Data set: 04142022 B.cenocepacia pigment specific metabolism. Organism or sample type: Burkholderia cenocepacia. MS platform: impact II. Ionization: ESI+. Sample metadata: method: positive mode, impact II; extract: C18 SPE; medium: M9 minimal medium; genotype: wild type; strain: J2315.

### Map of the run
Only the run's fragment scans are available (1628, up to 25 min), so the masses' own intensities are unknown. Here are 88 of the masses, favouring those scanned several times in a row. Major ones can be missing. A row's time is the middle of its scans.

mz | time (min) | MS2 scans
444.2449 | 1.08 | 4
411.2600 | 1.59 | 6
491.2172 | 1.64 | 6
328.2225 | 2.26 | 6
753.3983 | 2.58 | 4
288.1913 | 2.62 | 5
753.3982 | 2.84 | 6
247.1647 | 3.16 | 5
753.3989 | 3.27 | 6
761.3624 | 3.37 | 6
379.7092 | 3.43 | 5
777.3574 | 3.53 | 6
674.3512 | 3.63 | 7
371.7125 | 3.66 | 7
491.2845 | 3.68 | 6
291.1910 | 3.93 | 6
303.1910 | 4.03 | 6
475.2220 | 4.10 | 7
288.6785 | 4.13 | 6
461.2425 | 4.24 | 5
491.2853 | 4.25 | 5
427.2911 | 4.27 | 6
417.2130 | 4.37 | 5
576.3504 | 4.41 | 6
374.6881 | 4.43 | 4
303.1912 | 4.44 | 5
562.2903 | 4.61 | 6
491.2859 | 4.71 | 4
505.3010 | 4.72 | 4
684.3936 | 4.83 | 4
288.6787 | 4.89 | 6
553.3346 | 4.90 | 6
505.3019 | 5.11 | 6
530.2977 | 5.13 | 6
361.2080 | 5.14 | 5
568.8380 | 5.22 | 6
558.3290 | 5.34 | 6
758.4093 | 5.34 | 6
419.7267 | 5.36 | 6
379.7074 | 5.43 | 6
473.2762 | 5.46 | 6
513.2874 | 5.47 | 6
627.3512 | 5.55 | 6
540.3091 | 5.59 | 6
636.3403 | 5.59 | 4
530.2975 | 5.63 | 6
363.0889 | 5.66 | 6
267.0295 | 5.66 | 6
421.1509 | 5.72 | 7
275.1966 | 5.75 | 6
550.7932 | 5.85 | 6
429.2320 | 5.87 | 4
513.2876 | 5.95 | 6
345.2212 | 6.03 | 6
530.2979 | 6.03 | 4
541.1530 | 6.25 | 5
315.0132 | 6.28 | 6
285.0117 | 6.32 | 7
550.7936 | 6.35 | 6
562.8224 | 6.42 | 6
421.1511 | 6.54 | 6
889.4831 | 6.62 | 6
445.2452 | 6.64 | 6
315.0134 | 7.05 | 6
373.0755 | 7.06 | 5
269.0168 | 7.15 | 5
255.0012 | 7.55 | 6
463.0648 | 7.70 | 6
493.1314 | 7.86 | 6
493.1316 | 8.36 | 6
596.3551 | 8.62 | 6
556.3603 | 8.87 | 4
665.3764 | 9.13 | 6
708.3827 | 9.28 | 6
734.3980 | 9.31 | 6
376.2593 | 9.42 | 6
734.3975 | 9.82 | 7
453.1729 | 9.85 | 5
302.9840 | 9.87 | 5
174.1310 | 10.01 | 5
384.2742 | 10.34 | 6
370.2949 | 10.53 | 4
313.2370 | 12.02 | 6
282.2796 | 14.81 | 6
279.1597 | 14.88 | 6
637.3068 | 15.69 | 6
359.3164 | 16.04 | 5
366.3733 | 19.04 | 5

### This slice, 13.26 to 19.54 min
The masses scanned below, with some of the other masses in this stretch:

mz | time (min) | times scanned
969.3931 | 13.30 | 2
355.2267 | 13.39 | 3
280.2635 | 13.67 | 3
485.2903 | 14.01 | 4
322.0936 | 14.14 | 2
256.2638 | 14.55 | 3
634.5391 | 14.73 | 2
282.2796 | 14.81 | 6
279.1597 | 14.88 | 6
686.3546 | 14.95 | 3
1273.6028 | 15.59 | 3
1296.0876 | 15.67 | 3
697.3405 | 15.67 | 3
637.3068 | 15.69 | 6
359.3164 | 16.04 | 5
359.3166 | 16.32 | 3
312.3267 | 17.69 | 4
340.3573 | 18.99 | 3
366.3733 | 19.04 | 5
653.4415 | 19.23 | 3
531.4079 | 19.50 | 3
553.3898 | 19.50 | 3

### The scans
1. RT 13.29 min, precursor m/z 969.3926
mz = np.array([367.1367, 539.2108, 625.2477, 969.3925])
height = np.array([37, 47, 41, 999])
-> Likely formula C44H66O22 ([M+Na]+, ion C44H66NaO22+). This scan alone may not settle the call.
Candidates for C44H66O22 [M+Na]+, with the chance of each:
  CC1CC(=O)OC(C)CC(=O)OC(C)CC(=O)OC(C)CC(=O)OC(C)CC(=O)OC(C)CC(=O)OC(C)CC(=O)OC(C)CC(=O)OC(C)CC(=O)OC(C)CC(=O)OC(C)CC(=O)O1 (in silico): 0.13
  not listed: 0.87
Peaks:
  367.1367: C16H24NaO8+
  969.3925: C44H66NaO22+ precursor

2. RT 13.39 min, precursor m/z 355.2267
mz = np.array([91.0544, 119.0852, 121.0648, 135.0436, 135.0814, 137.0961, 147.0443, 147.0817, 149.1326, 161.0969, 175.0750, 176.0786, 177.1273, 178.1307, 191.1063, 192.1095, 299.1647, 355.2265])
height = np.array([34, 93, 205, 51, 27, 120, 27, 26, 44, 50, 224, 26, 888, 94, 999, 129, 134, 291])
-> Likely formula C23H30O3 ([M+H]+, ion C23H31O3+).
Candidates for C23H30O3 [M+H]+, with the chance of each:
  Cc1cc(C(C)(C)C)cc(Cc2cc(C(C)(C)C)cc(C=O)c2O)c1O: 0.14
  not listed: 0.86
Peaks:
  119.0852: C9H11+
  121.0648: C8H9O+
  135.0436: C8H7O2+
  137.0961: C9H13O+
  149.1326: C11H17+
  161.0969: C11H13O+
  175.0750: C11H11O2+
  177.1273: C12H17O+
  191.1063: C12H15O2+
  299.1647: C19H23O3+
  355.2265: C23H31O3+ precursor

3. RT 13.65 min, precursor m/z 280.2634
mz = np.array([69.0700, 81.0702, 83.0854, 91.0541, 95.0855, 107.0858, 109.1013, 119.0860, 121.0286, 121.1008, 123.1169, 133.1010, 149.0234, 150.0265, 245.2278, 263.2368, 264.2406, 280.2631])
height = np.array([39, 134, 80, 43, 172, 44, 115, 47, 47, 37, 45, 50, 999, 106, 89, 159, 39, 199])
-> The ion is C18H34NO+. Much of the strong signal is not assigned to this ion.

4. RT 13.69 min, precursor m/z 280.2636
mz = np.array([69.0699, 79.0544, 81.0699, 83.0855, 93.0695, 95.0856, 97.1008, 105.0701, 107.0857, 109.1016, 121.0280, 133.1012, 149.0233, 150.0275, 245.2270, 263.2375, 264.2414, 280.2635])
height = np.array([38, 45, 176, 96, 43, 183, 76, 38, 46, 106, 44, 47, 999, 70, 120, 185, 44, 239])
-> The ion is C18H34NO+.

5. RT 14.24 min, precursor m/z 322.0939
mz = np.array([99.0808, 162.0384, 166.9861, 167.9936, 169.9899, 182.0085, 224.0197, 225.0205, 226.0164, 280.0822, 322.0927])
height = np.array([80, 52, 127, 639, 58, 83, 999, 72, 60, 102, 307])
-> Likely formula C16H19NO2S2 ([M+H]+, ion C16H20NO2S2+).
Candidates for C16H19NO2S2 [M+H]+, with the chance of each:
  CCCCCC(=O)C(Sc1nc2ccccc2s1)C(C)=O (in silico): 0.15
  not listed: 0.85
Peaks:
  99.0808: C6H11O+
  162.0384: C9H8NS+
  166.9861: C7H5NS2+•
  167.9936: C7H6NS2+
  224.0197: C10H10NOS2+
  280.0822: C14H18NOS2+
  322.0927: C16H20NO2S2+ precursor

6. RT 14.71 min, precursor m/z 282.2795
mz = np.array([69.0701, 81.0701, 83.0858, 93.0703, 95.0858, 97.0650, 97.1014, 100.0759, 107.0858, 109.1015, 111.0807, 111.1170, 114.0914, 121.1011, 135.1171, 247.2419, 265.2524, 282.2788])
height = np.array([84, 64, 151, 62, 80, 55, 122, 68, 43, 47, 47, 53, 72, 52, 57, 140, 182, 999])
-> Tentatively the lipid FA 18:1 amide (C18H35NO, [M+H]+).
Peaks:
  69.0701: C5H9+
  81.0701: C6H9+
  83.0858: C6H11+
  93.0703: C7H9+
  95.0858: C7H11+
  97.0650: C6H9O+
  97.1014: C7H13+
  100.0759: C5H10NO+
  107.0858: C8H11+
  109.1015: C8H13+
  111.0807: C7H11O+
  111.1170: C8H15+
  114.0914: C6H12NO+
  121.1011: C9H13+
  135.1171: C10H15+
  247.2419: C18H31+
  265.2524: C18H33O+
  282.2788: C18H36NO+ precursor

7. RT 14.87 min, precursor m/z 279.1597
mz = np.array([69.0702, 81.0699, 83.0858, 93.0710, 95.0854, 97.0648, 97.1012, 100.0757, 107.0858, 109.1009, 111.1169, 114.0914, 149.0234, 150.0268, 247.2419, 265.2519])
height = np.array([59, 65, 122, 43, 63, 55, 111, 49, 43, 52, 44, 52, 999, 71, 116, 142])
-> Likely formula C16H22O4 ([M+H]+, ion C16H23O4+).
Candidates for C16H22O4 [M+H]+, with the chance of each:
  Dibutyl phthalate, CCCCOC(=O)c1ccccc1C(=O)OCCCC: 0.13
  Diisobutyl phthalate, CC(C)COC(=O)c1ccccc1C(=O)OCC(C)C: 0.04
  Octyl hydrogen phthalate, CCCCCCCCOC(=O)c1ccccc1C(=O)O: 0.03
  not listed: 0.80
Peaks:
  69.0702: C5H9+
  81.0699: C6H9+
  83.0858: C6H11+
  95.0854: C7H11+
  97.0648: C6H9O+
  97.1012: C7H13+
  107.0858: C8H11+
  109.1009: C8H13+
  111.1169: C8H15+
  149.0234: C8H5O3+

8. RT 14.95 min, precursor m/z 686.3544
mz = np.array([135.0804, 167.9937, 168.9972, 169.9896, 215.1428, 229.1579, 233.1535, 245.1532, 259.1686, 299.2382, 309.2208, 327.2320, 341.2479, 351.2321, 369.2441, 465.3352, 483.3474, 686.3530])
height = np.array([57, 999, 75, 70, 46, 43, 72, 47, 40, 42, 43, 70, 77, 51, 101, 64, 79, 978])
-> Candidate ion formulas, none certain: C37H52NO11+ 0.52. If C37H52NO11+: peaks explained: 483.3474 C31H47O4+, 465.3352 C31H45O3+, 369.2441 C24H33O3+, 351.2321 C24H31O2+, 341.2479 C23H33O2+, 327.2320 C22H31O2+, 309.2208 C22H29O+, 299.2382 C21H31O+, 259.1686 C17H23O2+, 245.1532 C16H21O2+, 233.1535 C15H21O2+, 229.1579 C16H21O+, 215.1428 C15H19O+, 135.0804 C9H11O+. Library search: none.

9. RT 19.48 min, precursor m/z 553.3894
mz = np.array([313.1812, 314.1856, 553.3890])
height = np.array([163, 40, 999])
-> Likely formula C30H58O5S ([M+Na]+, ion C30H58NaO5S+). Class: Carboxylic acids and derivatives. This ion alone may not settle the call.
Peaks:
  313.1812: C15H30NaO3S+
  553.3890: C30H58NaO5S+ precursor

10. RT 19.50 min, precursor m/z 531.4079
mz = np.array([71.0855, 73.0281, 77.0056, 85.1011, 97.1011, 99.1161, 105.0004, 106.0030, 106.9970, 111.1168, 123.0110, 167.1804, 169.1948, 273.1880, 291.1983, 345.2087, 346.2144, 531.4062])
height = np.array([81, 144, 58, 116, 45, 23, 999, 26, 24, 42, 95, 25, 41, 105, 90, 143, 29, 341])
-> Appears at about the same time as scan 9, and the two masses fit one molecule, C30H58O5S, as [M+Na]+ there and [M+H]+ here. That would make the ion C30H59O5S+.
Candidates for C30H58O5S [M+H]+, with the chance of each:
  Didodecyl 3,3'-sulphinylbispropionate, CCCCCCCCCCCCOC(=O)CC[S+]([O-])CCC(=O)OCCCCCCCCCCCC: 0.44
  CCCCCCCCCCCCOC(=O)CCSCCC(=O)OCCCCCCC(O)CCCCC: 0.04
  CCCCCCCCCCCCOC(=O)CCSCC(O)C(=O)OCCCCCCCCCCCC: 0.03
  CCCCCCCCCCCCOC(=O)CCSCCC(=O)OCCCCCCCCCCCCO (in silico): 0.03
  not listed: 0.46
Peaks:
  71.0855: C5H11+
  73.0281: C3H5O2+
  77.0056: C2H5OS+
  85.1011: C6H13+
  97.1011: C7H13+
  105.0004: C3H5O2S+
  111.1168: C8H15+
  123.0110: C3H7O3S+
  169.1948: C12H25+
  273.1880: C15H29O2S+
  291.1983: C15H31O3S+
  345.2087: C18H33O4S+
  531.4062: C30H59O5S+ precursor

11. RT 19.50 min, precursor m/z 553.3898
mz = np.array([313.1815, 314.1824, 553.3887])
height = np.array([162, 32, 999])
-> Likely formula C30H58O5S ([M+Na]+, ion C30H58NaO5S+). Class: Carboxylic acids and derivatives. This ion alone may not settle the call.
Peaks:
  313.1815: C15H30NaO3S+
  553.3887: C30H58NaO5S+ precursor

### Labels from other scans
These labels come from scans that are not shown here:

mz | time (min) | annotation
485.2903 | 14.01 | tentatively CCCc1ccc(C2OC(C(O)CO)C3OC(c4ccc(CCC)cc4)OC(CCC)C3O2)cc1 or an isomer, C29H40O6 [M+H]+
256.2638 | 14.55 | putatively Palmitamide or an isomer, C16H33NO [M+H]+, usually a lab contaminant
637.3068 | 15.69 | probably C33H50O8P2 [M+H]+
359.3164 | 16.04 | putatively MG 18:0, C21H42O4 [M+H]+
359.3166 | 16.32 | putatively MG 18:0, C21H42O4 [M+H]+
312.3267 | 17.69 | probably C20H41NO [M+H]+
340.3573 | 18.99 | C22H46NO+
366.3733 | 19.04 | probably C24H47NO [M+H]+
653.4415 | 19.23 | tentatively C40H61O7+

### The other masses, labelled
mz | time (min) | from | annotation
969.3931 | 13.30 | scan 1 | probably C44H66O22 [M+Na]+
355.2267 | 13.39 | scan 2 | probably C23H30O3 [M+H]+
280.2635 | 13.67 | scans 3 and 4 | probably C18H34NO+ (the spectrum may be mixed)
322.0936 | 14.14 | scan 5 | probably C16H19NO2S2 [M+H]+
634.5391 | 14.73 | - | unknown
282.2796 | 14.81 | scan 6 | tentatively FA 18:1 amide, C18H35NO [M+H]+, usually a lab contaminant
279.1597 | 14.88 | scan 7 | probably C16H22O4 [M+H]+
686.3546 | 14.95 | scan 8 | unknown
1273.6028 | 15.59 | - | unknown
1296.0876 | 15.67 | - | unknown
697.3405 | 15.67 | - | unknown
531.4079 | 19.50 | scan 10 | probably C30H58O5S [M+H]+
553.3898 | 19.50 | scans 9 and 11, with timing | probably [M+Na]+ of the molecule that gives 531.4079 (C30H58O5S)

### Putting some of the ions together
- At 19.50 min, 2 masses probably come from one molecule, C30H58O5S: 531.4079 [M+H]+ and 553.3898 [M+Na]+.